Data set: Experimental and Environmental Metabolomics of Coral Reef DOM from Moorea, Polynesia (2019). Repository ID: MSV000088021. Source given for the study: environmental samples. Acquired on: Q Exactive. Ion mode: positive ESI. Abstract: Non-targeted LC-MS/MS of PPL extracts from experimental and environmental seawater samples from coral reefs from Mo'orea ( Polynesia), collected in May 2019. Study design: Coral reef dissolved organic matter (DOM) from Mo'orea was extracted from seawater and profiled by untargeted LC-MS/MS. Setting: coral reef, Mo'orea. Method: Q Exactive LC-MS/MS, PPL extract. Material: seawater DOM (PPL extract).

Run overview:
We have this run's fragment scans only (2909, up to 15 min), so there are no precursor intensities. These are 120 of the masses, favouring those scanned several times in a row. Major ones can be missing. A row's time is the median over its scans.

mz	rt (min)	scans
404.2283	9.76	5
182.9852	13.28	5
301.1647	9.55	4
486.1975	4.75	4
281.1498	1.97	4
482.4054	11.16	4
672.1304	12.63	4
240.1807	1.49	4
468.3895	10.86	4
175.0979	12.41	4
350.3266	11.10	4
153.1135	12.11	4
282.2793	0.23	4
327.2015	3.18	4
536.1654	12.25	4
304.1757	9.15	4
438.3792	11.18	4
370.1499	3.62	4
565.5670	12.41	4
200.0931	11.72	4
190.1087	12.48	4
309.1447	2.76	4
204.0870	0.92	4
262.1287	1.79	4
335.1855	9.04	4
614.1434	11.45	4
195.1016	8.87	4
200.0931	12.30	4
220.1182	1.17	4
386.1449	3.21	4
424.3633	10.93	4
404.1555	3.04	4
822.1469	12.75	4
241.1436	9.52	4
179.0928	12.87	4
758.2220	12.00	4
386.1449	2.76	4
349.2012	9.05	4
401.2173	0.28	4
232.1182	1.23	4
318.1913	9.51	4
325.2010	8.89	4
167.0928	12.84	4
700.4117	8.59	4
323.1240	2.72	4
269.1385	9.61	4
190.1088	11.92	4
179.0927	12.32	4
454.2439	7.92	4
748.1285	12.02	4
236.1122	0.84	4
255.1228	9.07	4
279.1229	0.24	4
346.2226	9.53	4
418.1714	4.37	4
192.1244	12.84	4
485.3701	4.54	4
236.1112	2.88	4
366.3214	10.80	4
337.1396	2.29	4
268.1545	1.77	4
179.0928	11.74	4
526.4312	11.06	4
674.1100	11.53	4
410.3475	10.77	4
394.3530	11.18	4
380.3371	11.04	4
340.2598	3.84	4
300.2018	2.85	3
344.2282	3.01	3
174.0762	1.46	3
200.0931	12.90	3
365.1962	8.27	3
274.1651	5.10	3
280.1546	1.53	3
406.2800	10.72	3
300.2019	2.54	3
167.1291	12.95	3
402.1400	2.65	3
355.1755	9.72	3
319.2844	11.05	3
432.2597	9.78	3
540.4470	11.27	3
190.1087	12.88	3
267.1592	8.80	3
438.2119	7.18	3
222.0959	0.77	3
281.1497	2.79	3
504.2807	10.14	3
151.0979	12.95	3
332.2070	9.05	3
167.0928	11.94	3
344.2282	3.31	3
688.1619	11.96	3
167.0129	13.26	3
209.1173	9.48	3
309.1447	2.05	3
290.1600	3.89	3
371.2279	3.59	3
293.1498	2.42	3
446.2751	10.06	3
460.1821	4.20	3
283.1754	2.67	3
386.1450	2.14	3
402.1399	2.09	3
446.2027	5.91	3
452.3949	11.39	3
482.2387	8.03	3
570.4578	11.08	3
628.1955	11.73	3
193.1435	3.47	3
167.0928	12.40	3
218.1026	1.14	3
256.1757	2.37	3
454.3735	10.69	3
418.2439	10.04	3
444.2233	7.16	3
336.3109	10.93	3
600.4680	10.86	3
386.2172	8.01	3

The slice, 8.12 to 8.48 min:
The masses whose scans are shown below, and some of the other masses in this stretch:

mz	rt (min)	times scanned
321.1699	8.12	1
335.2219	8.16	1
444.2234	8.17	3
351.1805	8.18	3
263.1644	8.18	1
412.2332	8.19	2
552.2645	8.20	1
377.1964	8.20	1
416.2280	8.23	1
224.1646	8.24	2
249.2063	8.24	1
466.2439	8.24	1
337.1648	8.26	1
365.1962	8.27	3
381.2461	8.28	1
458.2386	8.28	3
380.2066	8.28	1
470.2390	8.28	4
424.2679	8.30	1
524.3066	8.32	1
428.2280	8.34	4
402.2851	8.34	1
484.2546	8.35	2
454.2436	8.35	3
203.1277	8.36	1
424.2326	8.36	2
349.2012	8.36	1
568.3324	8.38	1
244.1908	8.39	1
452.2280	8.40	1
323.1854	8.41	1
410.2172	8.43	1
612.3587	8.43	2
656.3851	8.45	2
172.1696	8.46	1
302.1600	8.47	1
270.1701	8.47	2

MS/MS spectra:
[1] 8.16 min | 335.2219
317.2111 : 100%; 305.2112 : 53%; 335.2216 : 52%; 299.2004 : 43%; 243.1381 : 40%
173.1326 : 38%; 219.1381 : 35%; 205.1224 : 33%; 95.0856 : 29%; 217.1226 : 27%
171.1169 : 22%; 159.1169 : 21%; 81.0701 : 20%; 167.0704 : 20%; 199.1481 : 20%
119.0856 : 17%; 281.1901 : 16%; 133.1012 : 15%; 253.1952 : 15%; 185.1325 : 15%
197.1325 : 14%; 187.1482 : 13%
Likely formula C20H30O4 ([M+H]+, ion C20H31O4+).
Assigned peaks: 81.0701 C6H9+ | 95.0856 C7H11+ | 119.0856 C9H11+ | 133.1012 C10H13+ | 159.1169 C12H15+ (loss of C8H16O4) | 167.0704 C9H11O3+ (loss of C11H20O) | 171.1169 C13H15+ (loss of C7H16O4) | 173.1326 C13H17+ (loss of C7H14O4) | 185.1325 C14H17+ (loss of C6H14O4) | 187.1482 C14H19+ (loss of C6H12O4) | 199.1481 C15H19+ (loss of C5H12O4) | 205.1224 C13H17O2+ (loss of C7H14O2) | 217.1226 C14H17O2+ (loss of C6H14O2) | 219.1381 C14H19O2+ (loss of C6H12O2) | 253.1952 C19H25+ | 281.1901 C20H25O+ (loss of 3 H2O) | 299.2004 C20H27O2+ (loss of 2 H2O) | 305.2112 C19H29O3+ (loss of CH2O) | 317.2111 C20H29O3+ (loss of H2O) | 335.2216 C20H31O4+ (precursor)

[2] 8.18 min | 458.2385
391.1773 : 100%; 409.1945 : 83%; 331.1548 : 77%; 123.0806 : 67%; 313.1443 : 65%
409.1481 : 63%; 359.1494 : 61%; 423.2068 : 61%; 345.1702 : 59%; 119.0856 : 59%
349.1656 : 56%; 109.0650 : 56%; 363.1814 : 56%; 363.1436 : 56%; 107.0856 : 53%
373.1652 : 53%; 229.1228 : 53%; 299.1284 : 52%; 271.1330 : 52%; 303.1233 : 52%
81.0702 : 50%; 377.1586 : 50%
Likely formula C22H32O9 ([M+NH4]+, ion C22H36NO9+).
Assigned peaks: 81.0702 C6H9+ | 107.0856 C8H11+ | 109.0650 C7H9O+ | 119.0856 C9H11+ | 123.0806 C8H11O+ | 229.1228 C15H17O2+ | 313.1443 C19H21O4+ | 331.1548 C19H23O5+ | 345.1702 C20H25O5+ | 349.1656 C19H25O6+ | 359.1494 C20H23O6+ | 363.1436 C19H23O7+ | 363.1814 C20H27O6+ | 373.1652 C21H25O6+ | 377.1586 C20H25O7+

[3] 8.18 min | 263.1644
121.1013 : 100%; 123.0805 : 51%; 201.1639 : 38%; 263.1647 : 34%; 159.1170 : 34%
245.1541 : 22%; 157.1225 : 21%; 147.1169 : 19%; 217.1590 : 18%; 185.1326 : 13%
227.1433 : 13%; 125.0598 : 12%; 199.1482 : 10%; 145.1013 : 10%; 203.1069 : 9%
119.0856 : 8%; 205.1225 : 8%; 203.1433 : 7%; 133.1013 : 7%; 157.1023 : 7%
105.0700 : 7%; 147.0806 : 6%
Composition C16H23O3+; not identified further.
Assigned peaks: 105.0700 C8H9+ (loss of C8H14O3) | 119.0856 C9H11+ (loss of C7H12O3) | 121.1013 C9H13+ (loss of C7H10O3) | 123.0805 C8H11O+ (loss of C8H12O2) | 125.0598 C7H9O2+ (loss of C9H14O) | 133.1013 C10H13+ (loss of C6H10O3) | 145.1013 C11H13+ (loss of C5H10O3) | 147.0806 C10H11O+ (loss of C6H12O2) | 147.1169 C11H15+ (loss of C5H8O3) | 157.1023 C12H13+ (loss of C4H10O3) | 157.1225 C9H17O2+ (loss of C7H6O) | 159.1170 C12H15+ (loss of C4H8O3) | 185.1326 C14H17+ (loss of C2H6O3) | 199.1482 C15H19+ (loss of CH2O2 + H2O) | 201.1639 C15H21+ (loss of CH2O3) | 203.1069 C13H15O2+ (loss of C3H8O) | 203.1433 C14H19O+ (loss of C2H4O2) | 205.1225 C13H17O2+ (loss of C3H6O) | 217.1590 C15H21O+ (loss of CH2O2) | 227.1433 C16H19O+ (loss of 2 H2O) | 245.1541 C16H21O2+ (loss of H2O) | 263.1647 C16H23O3+ (precursor)

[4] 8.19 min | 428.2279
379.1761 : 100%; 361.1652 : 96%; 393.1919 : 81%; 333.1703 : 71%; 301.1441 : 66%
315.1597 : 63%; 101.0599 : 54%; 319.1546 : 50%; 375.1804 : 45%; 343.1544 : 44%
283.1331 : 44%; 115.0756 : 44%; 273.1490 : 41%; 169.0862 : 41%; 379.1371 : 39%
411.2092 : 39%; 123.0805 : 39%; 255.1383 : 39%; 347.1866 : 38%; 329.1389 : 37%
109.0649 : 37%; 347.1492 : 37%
Likely formula C21H30O8 ([M+NH4]+, ion C21H34NO8+).
Assigned peaks: 101.0599 C5H9O2+ | 109.0649 C7H9O+ | 115.0756 C6H11O2+ | 123.0805 C8H11O+ | 169.0862 C9H13O3+ | 283.1331 C18H19O3+ | 301.1441 C18H21O4+ | 315.1597 C19H23O4+ | 319.1546 C18H23O5+ | 329.1389 C19H21O5+ | 333.1703 C19H25O5+ | 343.1544 C20H23O5+ | 347.1492 C19H23O6+ | 347.1866 C20H27O5+ | 361.1652 C20H25O6+ | 375.1804 C21H27O6+ (loss of 2 H2O + NH3) | 379.1761 C20H27O7+ | 393.1919 C21H29O7+ (loss of H2O + NH3)

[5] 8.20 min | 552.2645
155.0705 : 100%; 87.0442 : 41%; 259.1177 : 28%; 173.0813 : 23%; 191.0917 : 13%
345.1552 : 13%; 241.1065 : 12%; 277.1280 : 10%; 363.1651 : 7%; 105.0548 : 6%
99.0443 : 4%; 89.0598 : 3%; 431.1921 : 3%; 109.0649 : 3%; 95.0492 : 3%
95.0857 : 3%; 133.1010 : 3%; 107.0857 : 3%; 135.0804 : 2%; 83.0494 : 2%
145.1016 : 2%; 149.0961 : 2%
Likely CC(O)CC(=O)OC(C)CC(=O)OC(C)CC(=O)OC(C)CC(=O)OC(C)CC(=O)OC(C)CC(=O)O (C24H38O13, [M+NH4]+).
Ranked candidates for C24H38O13 [M+NH4]+: CC(O)CC(=O)OC(C)CC(=O)OC(C)CC(=O)OC(C)CC(=O)OC(C)CC(=O)OC(C)CC(=O)O 75% | not listed 25%
Assigned peaks: 87.0442 C4H7O2+ | 105.0548 C4H9O3+ | 155.0705 C8H11O3+ | 173.0813 C8H13O4+ | 191.0917 C8H15O5+ | 241.1065 C12H17O5+ | 259.1177 C12H19O6+ | 277.1280 C12H21O7+ | 345.1552 C16H25O8+ | 363.1651 C16H27O9+ (loss of C8H15NO4)

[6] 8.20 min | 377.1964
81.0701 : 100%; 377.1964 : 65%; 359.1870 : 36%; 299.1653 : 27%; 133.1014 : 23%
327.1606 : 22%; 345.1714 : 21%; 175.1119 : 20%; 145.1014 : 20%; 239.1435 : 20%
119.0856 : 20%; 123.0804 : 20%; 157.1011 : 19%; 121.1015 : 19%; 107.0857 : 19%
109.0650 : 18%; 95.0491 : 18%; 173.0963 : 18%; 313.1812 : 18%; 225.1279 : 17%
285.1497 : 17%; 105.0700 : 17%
Composition C21H29O6+; not identified further.
Assigned peaks: 81.0701 C6H9+ | 95.0491 C6H7O+ | 105.0700 C8H9+ | 107.0857 C8H11+ | 109.0650 C7H9O+ | 119.0856 C9H11+ | 121.1015 C9H13+ | 123.0804 C8H11O+ | 133.1014 C10H13+ | 145.1014 C11H13+ | 157.1011 C12H13+ | 173.0963 C12H13O+ | 175.1119 C12H15O+ | 225.1279 C16H17O+ (loss of C5H12O5) | 239.1435 C17H19O+ (loss of C4H10O5) | 285.1497 C18H21O3+ (loss of C3H8O3) | 299.1653 C19H23O3+ (loss of C2H6O3) | 313.1812 C20H25O3+ (loss of CH2O2 + H2O) | 327.1606 C20H23O4+ | 359.1870 C21H27O5+ (loss of H2O) | 377.1964 C21H29O6+ (precursor)

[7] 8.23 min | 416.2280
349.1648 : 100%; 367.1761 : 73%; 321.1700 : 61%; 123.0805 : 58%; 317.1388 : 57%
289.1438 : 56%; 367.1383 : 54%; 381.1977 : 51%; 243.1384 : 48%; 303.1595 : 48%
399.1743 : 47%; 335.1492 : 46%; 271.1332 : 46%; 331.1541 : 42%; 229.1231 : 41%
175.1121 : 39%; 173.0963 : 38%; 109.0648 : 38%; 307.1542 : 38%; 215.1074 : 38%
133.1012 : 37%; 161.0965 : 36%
Composition C20H34NO8+; not identified further.
Assigned peaks: 109.0648 C7H9O+ | 123.0805 C8H11O+ | 133.1012 C10H13+ | 161.0965 C11H13O+ | 173.0963 C12H13O+ | 175.1121 C12H15O+ | 215.1074 C14H15O2+ | 271.1332 C17H19O3+ | 289.1438 C17H21O4+ | 303.1595 C18H23O4+ | 307.1542 C17H23O5+ | 317.1388 C18H21O5+ | 321.1700 C18H25O5+ | 331.1541 C19H23O5+ | 335.1492 C18H23O6+ | 349.1648 C19H25O6+ | 367.1761 C19H27O7+

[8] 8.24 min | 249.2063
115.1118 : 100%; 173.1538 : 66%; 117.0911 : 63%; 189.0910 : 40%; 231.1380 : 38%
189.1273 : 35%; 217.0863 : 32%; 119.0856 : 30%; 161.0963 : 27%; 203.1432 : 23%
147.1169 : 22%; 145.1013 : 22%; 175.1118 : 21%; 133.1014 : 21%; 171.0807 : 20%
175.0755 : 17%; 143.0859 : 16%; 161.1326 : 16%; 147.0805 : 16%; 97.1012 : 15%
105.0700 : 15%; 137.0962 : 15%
Likely formula C13H28O4 ([M+H]+, ion C13H29O4+).

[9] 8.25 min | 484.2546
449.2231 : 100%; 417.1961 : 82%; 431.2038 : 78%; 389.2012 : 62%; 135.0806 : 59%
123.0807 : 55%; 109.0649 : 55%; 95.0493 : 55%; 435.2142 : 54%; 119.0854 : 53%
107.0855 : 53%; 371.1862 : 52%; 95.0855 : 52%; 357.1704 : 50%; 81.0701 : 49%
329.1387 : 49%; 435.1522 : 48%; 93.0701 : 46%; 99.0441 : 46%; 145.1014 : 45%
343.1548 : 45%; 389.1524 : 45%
Likely formula C24H34O9 ([M+NH4]+, ion C24H38NO9+).
Assigned peaks: 81.0701 C6H9+ | 93.0701 C7H9+ | 95.0493 C6H7O+ | 95.0855 C7H11+ | 99.0441 C5H7O2+ | 107.0855 C8H11+ | 109.0649 C7H9O+ | 119.0854 C9H11+ | 123.0807 C8H11O+ | 135.0806 C9H11O+ | 145.1014 C11H13+ | 357.1704 C21H25O5+ | 371.1862 C22H27O5+

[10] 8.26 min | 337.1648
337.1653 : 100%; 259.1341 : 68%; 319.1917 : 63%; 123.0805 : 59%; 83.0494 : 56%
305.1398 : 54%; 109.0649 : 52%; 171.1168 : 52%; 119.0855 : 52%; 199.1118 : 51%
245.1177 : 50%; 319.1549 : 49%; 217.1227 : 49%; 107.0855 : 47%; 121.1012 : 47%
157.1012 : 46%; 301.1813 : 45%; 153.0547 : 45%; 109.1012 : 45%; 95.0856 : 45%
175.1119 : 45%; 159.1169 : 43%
Likely formula C18H24O6 ([M+H]+, ion C18H25O6+).
Assigned peaks: 83.0494 C5H7O+ | 95.0856 C7H11+ | 107.0855 C8H11+ | 109.0649 C7H9O+ | 109.1012 C8H13+ | 119.0855 C9H11+ | 121.1012 C9H13+ | 123.0805 C8H11O+ | 153.0547 C8H9O3+ (loss of C10H16O3) | 157.1012 C12H13+ (loss of C6H12O6) | 159.1169 C12H15+ (loss of C6H10O6) | 171.1168 C13H15+ (loss of C5H10O6) | 175.1119 C12H15O+ (loss of C6H10O5) | 199.1118 C14H15O+ (loss of C4H10O5) | 217.1227 C14H17O2+ (loss of C4H8O4) | 245.1177 C15H17O3+ (loss of C3H8O3) | 259.1341 C16H19O3+ (loss of C2H6O3) | 319.1549 C18H23O5+ (loss of H2O) | 337.1653 C18H25O6+ (precursor)

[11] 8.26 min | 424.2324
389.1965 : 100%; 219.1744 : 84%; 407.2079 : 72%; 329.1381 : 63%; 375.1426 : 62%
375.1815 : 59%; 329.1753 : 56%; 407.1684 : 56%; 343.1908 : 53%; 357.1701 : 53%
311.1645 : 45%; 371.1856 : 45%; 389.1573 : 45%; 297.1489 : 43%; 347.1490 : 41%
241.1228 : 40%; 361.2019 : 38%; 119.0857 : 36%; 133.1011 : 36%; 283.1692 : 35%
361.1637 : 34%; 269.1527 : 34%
Likely formula C22H30O7 ([M+NH4]+, ion C22H34NO7+).
Assigned peaks: 119.0857 C9H11+ | 133.1011 C10H13+ | 219.1744 C15H23O+ | 283.1692 C19H23O2+ | 297.1489 C19H21O3+ | 311.1645 C20H23O3+ | 329.1381 C19H21O5+ | 329.1753 C20H25O4+ | 343.1908 C21H27O4+ | 347.1490 C19H23O6+ | 357.1701 C21H25O5+ | 361.1637 C20H25O6+ | 361.2019 C21H29O5+ (loss of CH5NO2) | 371.1856 C22H27O5+ (loss of 2 H2O + NH3) | 375.1815 C21H27O6+ | 389.1965 C22H29O6+ (loss of H2O + NH3) | 407.2079 C22H31O7+ (loss of NH3)

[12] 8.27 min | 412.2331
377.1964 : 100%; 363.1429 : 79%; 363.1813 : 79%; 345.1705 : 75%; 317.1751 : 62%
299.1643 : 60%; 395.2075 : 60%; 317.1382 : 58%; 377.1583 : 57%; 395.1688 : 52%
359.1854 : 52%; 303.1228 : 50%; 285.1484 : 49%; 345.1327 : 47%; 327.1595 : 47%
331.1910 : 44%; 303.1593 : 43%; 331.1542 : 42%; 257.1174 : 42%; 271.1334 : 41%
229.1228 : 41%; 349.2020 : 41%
Likely formula C21H30O7 ([M+NH4]+, ion C21H34NO7+).
Assigned peaks: 285.1484 C18H21O3+ | 299.1643 C19H23O3+ | 303.1593 C18H23O4+ | 317.1382 C18H21O5+ | 317.1751 C19H25O4+ | 327.1595 C20H23O4+ | 331.1542 C19H23O5+ | 331.1910 C20H27O4+ | 345.1705 C20H25O5+ | 349.2020 C20H29O5+ (loss of CH5NO2) | 359.1854 C21H27O5+ (loss of 2 H2O + NH3) | 363.1813 C20H27O6+ | 377.1964 C21H29O6+ (loss of H2O + NH3) | 395.2075 C21H31O7+ (loss of NH3)

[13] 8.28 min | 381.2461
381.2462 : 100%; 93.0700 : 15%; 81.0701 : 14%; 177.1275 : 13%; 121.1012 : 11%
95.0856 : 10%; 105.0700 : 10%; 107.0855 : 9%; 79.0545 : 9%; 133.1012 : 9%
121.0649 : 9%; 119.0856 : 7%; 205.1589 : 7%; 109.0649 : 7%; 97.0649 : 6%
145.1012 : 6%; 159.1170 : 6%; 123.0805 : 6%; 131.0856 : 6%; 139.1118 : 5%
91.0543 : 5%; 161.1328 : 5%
Ranked ion formulas (unconfirmed): C22H37O3S+, score 0.53. If C22H37O3S+: fragments: 205.1589 C14H21O+, 177.1275 C12H17O+, 161.1328 C12H17+, 159.1170 C12H15+, 145.1012 C11H13+, 139.1118 C9H15O+, 133.1012 C10H13+, 131.0856 C10H11+, 123.0805 C8H11O+, 121.1012 C9H13+, 121.0649 C8H9O+, 119.0856 C9H11+, 109.0649 C7H9O+, 107.0855 C8H11+, 105.0700 C8H9+, 97.0649 C6H9O+, 95.0856 C7H11+, 93.0700 C7H9+, 91.0543 C7H7+, 81.0701 C6H9+, 79.0545 C6H7+.

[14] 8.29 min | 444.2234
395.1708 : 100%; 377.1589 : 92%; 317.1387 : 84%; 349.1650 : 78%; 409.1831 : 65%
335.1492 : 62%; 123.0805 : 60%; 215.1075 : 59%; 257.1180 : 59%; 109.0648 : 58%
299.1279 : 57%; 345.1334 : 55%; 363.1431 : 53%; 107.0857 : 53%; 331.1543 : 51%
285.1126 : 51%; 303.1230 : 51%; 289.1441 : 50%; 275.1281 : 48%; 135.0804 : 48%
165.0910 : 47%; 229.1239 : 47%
Likely formula C21H30O9 ([M+NH4]+, ion C21H34NO9+).
Assigned peaks: 107.0857 C8H11+ | 109.0648 C7H9O+ | 123.0805 C8H11O+ | 135.0804 C9H11O+ | 165.0910 C10H13O2+ | 215.1075 C14H15O2+ | 299.1279 C18H19O4+ | 317.1387 C18H21O5+ | 331.1543 C19H23O5+ | 335.1492 C18H23O6+ | 345.1334 C19H21O6+ | 349.1650 C19H25O6+ | 363.1431 C19H23O7+ | 377.1589 C20H25O7+ | 395.1708 C20H27O8+

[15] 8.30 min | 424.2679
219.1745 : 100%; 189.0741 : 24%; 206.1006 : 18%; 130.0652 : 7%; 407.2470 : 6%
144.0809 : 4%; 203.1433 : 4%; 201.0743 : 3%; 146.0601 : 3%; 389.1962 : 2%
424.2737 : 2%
Best ion formula, uncertain: C21H39NNaO6+. This ion alone may not settle the call.
Assigned peaks: 130.0652 C9H8N+ | 189.0741 C6H14NaO5+ | 219.1745 C15H23O+

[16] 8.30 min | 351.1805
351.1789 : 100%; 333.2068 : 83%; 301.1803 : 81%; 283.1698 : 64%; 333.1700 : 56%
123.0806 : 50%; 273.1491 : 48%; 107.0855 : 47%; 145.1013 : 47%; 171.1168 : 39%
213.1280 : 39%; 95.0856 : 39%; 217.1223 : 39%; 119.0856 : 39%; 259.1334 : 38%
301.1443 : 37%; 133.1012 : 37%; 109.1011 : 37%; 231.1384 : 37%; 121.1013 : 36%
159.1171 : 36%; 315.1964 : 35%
Likely formula C19H26O6 ([M+H]+, ion C19H27O6+).
Assigned peaks: 95.0856 C7H11+ | 107.0855 C8H11+ | 109.1011 C8H13+ | 119.0856 C9H11+ | 121.1013 C9H13+ | 123.0806 C8H11O+ | 133.1012 C10H13+ | 145.1013 C11H13+ | 159.1171 C12H15+ (loss of C7H12O6) | 171.1168 C13H15+ (loss of C6H12O6) | 213.1280 C15H17O+ (loss of C4H10O5) | 217.1223 C14H17O2+ (loss of C5H10O4) | 231.1384 C15H19O2+ (loss of C4H8O4) | 259.1334 C16H19O3+ (loss of C3H8O3) | 273.1491 C17H21O3+ (loss of C2H6O3) | 301.1443 C18H21O4+ | 333.1700 C19H25O5+ (loss of H2O) | 351.1789 C19H27O6+ (precursor)

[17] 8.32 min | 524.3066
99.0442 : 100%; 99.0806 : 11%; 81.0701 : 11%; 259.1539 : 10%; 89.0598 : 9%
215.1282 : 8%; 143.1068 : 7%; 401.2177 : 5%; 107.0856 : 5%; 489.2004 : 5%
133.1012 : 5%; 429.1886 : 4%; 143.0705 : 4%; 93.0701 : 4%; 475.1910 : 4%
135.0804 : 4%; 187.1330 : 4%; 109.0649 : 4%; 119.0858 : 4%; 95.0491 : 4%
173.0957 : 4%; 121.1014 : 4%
Likely formula C24H42O11 ([M+NH4]+, ion C24H46NO11+).
Assigned peaks: 81.0701 C6H9+ | 89.0598 C4H9O2+ | 93.0701 C7H9+ | 99.0442 C5H7O2+ | 99.0806 C6H11O+ | 107.0856 C8H11+ | 133.1012 C10H13+ | 143.0705 C7H11O3+ | 143.1068 C8H15O2+ | 215.1282 C11H19O4+ | 259.1539 C13H23O5+

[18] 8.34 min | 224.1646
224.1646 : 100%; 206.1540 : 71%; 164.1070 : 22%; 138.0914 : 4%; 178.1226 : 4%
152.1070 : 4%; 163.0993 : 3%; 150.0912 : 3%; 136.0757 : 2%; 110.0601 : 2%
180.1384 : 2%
Likely formula C13H21NO2 ([M+H]+, ion C13H22NO2+).
Assigned peaks: 138.0914 C8H12NO+ (loss of C5H10O) | 152.1070 C9H14NO+ (loss of C4H8O) | 164.1070 C10H14NO+ (loss of C3H8O) | 178.1226 C11H16NO+ (loss of C2H6O) | 206.1540 C13H20NO+ (loss of H2O) | 224.1646 C13H22NO2+ (precursor)

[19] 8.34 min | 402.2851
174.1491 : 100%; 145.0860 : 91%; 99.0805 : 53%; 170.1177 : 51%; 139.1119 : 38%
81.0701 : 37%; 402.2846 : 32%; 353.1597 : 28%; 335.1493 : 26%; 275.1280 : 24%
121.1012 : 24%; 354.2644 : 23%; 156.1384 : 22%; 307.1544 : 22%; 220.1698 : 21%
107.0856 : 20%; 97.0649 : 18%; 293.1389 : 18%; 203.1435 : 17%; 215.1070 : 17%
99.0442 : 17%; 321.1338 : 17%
Likely formula C21H39NO6 ([M+H]+, ion C21H40NO6+).
Assigned peaks: 81.0701 C6H9+ | 97.0649 C6H9O+ | 99.0442 C5H7O2+ | 99.0805 C6H11O+ | 107.0856 C8H11+ | 121.1012 C9H13+ | 139.1119 C9H15O+ | 145.0860 C7H13O3+ | 156.1384 C9H18NO+ | 170.1177 C9H16NO2+ | 174.1491 C9H20NO2+ | 203.1435 C14H19O+ | 215.1070 C14H15O2+ | 220.1698 C14H22NO+ | 354.2644 C20H36NO4+ (loss of CH4O2) | 402.2846 C21H40NO6+ (precursor)

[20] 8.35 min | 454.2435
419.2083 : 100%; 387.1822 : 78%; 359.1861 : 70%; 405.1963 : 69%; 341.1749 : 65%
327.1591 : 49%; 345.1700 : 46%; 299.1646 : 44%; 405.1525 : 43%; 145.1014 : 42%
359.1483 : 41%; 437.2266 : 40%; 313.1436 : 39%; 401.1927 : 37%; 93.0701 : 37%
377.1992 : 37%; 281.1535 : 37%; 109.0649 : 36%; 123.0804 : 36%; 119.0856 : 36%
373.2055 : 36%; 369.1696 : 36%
Likely formula C23H32O8 ([M+NH4]+, ion C23H36NO8+). Likely class: Prenol lipids.
Assigned peaks: 93.0701 C7H9+ | 109.0649 C7H9O+ | 119.0856 C9H11+ | 123.0804 C8H11O+ | 145.1014 C11H13+ | 327.1591 C20H23O4+ | 341.1749 C21H25O4+ | 345.1700 C20H25O5+ | 359.1483 C20H23O6+ | 359.1861 C21H27O5+ | 369.1696 C22H25O5+ | 419.2083 C23H31O7+ (loss of H2O + NH3)

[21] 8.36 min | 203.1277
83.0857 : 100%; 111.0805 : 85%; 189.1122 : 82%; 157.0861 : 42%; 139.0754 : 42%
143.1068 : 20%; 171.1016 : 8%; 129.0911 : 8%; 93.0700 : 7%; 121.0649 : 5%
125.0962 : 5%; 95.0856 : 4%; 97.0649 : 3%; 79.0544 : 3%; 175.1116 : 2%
Likely formula C10H18O4 ([M+H]+, ion C10H19O4+).
Ranked candidates for C10H18O4 [M+H]+: 8-ethoxy-8-oxooctanoic acid, CCOC(=O)CCCCCCC(=O)O 18% | Dimethyl suberate, COC(=O)CCCCCCC(=O)OC 13% | Sebacic acid, O=C(O)CCCCCCCCC(=O)O 9% | COC(=O)CCCCCCCC(=O)O 8% | not listed 52%
Assigned peaks: 83.0857 C6H11+ (loss of C4H8O4) | 93.0700 C7H9+ | 95.0856 C7H11+ (loss of C3H8O4) | 111.0805 C7H11O+ (loss of C3H8O3) | 121.0649 C8H9O+ | 125.0962 C8H13O+ (loss of C2H6O3) | 129.0911 C7H13O2+ (loss of C3H6O2) | 139.0754 C8H11O2+ | 143.1068 C8H15O2+ (loss of C2H4O2) | 157.0861 C8H13O3+ (loss of C2H6O) | 171.1016 C9H15O3+ (loss of CH4O) | 189.1122 C9H17O4+ (loss of CH2)

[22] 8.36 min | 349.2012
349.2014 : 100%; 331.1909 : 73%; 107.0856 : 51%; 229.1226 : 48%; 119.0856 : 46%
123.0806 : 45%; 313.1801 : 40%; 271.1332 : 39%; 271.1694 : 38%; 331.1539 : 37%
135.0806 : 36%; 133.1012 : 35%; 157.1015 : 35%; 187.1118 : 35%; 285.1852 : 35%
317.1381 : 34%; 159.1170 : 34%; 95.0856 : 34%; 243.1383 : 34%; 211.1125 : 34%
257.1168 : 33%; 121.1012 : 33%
Composition C20H29O5+; not identified further.
Assigned peaks: 95.0856 C7H11+ | 107.0856 C8H11+ | 119.0856 C9H11+ | 121.1012 C9H13+ | 123.0806 C8H11O+ | 133.1012 C10H13+ | 135.0806 C9H11O+ | 157.1015 C12H13+ (loss of C8H16O5) | 159.1170 C12H15+ (loss of C8H14O5) | 187.1118 C13H15O+ (loss of C7H14O4) | 229.1226 C15H17O2+ (loss of C5H12O3) | 243.1383 C16H19O2+ (loss of C4H10O3) | 271.1332 C17H19O3+ | 271.1694 C18H23O2+ (loss of C2H6O3) | 285.1852 C19H25O2+ (loss of CH2O2 + H2O) | 313.1801 C20H25O3+ (loss of 2 H2O) | 331.1909 C20H27O4+ (loss of H2O) | 349.2014 C20H29O5+ (precursor)

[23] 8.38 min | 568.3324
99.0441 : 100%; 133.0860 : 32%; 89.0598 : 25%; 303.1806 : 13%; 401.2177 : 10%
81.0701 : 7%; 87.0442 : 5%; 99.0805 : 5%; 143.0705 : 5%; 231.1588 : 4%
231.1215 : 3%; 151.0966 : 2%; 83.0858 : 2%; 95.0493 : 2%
Likely formula C26H46O12 ([M+NH4]+, ion C26H50NO12+). Likely class: Carboxylic acids and derivatives.
Assigned peaks: 81.0701 C6H9+ | 87.0442 C4H7O2+ | 89.0598 C4H9O2+ | 99.0441 C5H7O2+ | 99.0805 C6H11O+ | 133.0860 C6H13O3+ | 143.0705 C7H11O3+ | 231.1588 C12H23O4+ | 303.1806 C15H27O6+

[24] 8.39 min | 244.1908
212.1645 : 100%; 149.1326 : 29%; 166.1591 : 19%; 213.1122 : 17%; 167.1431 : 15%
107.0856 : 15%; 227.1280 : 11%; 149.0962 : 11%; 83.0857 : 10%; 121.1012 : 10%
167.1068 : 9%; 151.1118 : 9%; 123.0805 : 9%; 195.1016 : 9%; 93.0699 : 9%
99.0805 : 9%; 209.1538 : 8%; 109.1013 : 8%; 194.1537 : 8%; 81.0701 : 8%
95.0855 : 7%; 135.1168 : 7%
Composition C13H26NO3+; not identified further.
Assigned peaks: 81.0701 C6H9+ (loss of C7H17NO3) | 83.0857 C6H11+ (loss of C7H15NO3) | 93.0699 C7H9+ | 95.0855 C7H11+ (loss of C6H15NO3) | 99.0805 C6H11O+ (loss of C7H15NO2) | 107.0856 C8H11+ | 109.1013 C8H13+ (loss of C5H13NO3) | 121.1012 C9H13+ | 123.0805 C8H11O+ | 135.1168 C10H15+ | 149.0962 C10H13O+ | 149.1326 C11H17+ | 151.1118 C10H15O+ | 166.1591 C11H20N+ (loss of C2H6O3) | 167.1068 C10H15O2+ | 167.1431 C11H19O+ (loss of C2H7NO2) | 194.1537 C12H20NO+ | 209.1538 C13H21O2+ (loss of H2O + NH3) | 212.1645 C12H22NO2+ (loss of CH4O)

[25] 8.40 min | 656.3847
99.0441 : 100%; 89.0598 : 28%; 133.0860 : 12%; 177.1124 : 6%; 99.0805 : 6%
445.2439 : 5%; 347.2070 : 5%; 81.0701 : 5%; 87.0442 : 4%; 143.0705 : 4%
Likely formula C30H54O14 ([M+NH4]+, ion C30H58NO14+). Likely class: Carboxylic acids and derivatives.
Assigned peaks: 81.0701 C6H9+ | 87.0442 C4H7O2+ | 89.0598 C4H9O2+ | 99.0441 C5H7O2+ | 99.0805 C6H11O+ | 133.0860 C6H13O3+ | 177.1124 C8H17O4+ | 347.2070 C17H31O7+

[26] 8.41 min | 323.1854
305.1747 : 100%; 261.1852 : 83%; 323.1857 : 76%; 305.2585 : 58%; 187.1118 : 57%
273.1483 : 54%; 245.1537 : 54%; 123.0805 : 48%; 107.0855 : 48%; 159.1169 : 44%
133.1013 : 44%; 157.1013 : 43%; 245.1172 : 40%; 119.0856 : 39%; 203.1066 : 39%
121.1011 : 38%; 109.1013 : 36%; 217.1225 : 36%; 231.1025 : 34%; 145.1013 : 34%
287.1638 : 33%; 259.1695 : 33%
Likely formula C18H26O5 ([M+H]+, ion C18H27O5+).
Assigned peaks: 107.0855 C8H11+ | 109.1013 C8H13+ | 119.0856 C9H11+ | 121.1011 C9H13+ | 123.0805 C8H11O+ | 133.1013 C10H13+ (loss of C8H14O5) | 145.1013 C11H13+ (loss of C7H14O5) | 157.1013 C12H13+ (loss of C6H14O5) | 159.1169 C12H15+ (loss of C6H12O5) | 187.1118 C13H15O+ (loss of C5H12O4) | 203.1066 C13H15O2+ (loss of C5H12O3) | 217.1225 C14H17O2+ (loss of C4H10O3) | 245.1172 C15H17O3+ | 245.1537 C16H21O2+ (loss of C2H6O3) | 259.1695 C17H23O2+ (loss of CH2O2 + H2O) | 261.1852 C17H25O2+ (loss of CH2O3) | 273.1483 C17H21O3+ | 287.1638 C18H23O3+ (loss of 2 H2O) | 305.1747 C18H25O4+ (loss of H2O) | 323.1857 C18H27O5+ (precursor)

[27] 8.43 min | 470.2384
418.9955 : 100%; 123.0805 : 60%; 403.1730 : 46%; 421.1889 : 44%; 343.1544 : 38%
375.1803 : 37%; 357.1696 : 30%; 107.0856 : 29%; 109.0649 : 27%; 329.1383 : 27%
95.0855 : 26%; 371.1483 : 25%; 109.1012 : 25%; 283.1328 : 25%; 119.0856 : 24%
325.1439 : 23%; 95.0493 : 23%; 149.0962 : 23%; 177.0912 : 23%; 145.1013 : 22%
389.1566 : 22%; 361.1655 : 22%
Likely formula C23H32O9 ([M+NH4]+, ion C23H36NO9+).
Assigned peaks: 95.0493 C6H7O+ | 95.0855 C7H11+ | 107.0856 C8H11+ | 109.0649 C7H9O+ | 109.1012 C8H13+ | 119.0856 C9H11+ | 123.0805 C8H11O+ | 145.1013 C11H13+ | 149.0962 C10H13O+ | 177.0912 C11H13O2+ | 325.1439 C20H21O4+ | 343.1544 C20H23O5+ | 357.1696 C21H25O5+ | 361.1655 C20H25O6+ | 371.1483 C21H23O6+ | 375.1803 C21H27O6+

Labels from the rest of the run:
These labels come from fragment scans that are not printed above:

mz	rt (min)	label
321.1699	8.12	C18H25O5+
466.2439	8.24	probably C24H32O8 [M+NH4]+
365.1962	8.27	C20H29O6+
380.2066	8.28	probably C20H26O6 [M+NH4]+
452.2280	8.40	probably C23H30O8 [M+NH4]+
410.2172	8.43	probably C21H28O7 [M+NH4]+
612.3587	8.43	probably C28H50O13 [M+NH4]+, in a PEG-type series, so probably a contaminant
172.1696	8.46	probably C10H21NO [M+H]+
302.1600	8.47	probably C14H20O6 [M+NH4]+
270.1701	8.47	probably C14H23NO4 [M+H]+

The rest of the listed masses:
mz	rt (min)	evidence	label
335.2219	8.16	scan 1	probably C20H30O4 [M+H]+
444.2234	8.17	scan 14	probably C21H30O9 [M+NH4]+
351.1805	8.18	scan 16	probably C19H26O6 [M+H]+
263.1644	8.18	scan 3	C16H23O3+
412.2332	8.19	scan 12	probably C21H30O7 [M+NH4]+
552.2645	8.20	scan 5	likely CC(O)CC(=O)OC(C)CC(=O)OC(C)CC(=O)OC(C)CC(=O)OC(C)CC(=O)OC(C)CC(=O)O, C24H38O13 [M+NH4]+, usually a lab contaminant
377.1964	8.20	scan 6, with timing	probably [M+H-H2O]+ of the molecule that gives 412.2332 (C21H30O7)
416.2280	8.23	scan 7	C20H34NO8+
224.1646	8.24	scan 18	probably C13H21NO2 [M+H]+
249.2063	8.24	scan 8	probably C13H28O4 [M+H]+
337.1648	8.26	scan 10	probably C18H24O6 [M+H]+
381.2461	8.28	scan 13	not assigned
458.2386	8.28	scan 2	probably C22H32O9 [M+NH4]+
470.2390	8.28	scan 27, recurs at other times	probably C23H32O9 [M+NH4]+ (perhaps background, or a peak's tail)
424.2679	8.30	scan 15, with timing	probably [M+Na]+ of the molecule that gives 402.2851 (C21H39NO6)
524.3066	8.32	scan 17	probably C24H42O11 [M+NH4]+, in a PEG-type series, so probably a contaminant
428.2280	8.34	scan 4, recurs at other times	probably C21H30O8 [M+NH4]+ (perhaps background, or a peak's tail)
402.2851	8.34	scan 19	probably C21H39NO6 [M+H]+
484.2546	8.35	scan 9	probably C24H34O9 [M+NH4]+
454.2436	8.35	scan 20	probably C23H32O8 [M+NH4]+
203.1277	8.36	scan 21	probably C10H18O4 [M+H]+
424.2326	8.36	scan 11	probably C22H30O7 [M+NH4]+
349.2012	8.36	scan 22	C20H29O5+
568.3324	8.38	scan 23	probably C26H46O12 [M+NH4]+, in a PEG-type series, so probably a contaminant
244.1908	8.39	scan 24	C13H26NO3+
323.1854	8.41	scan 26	probably C18H26O5 [M+H]+
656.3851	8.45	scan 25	probably C30H54O14 [M+NH4]+, in a PEG-type series, so probably a contaminant

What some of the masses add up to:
- At 8.19 min, 2 masses probably come from one molecule, C21H30O7: 412.2332 [M+NH4]+ and 377.1964 [M+H-H2O]+.
- At 8.34 min, 2 masses probably come from one molecule, C21H39NO6: 402.2851 [M+H]+ and 424.2679 [M+Na]+.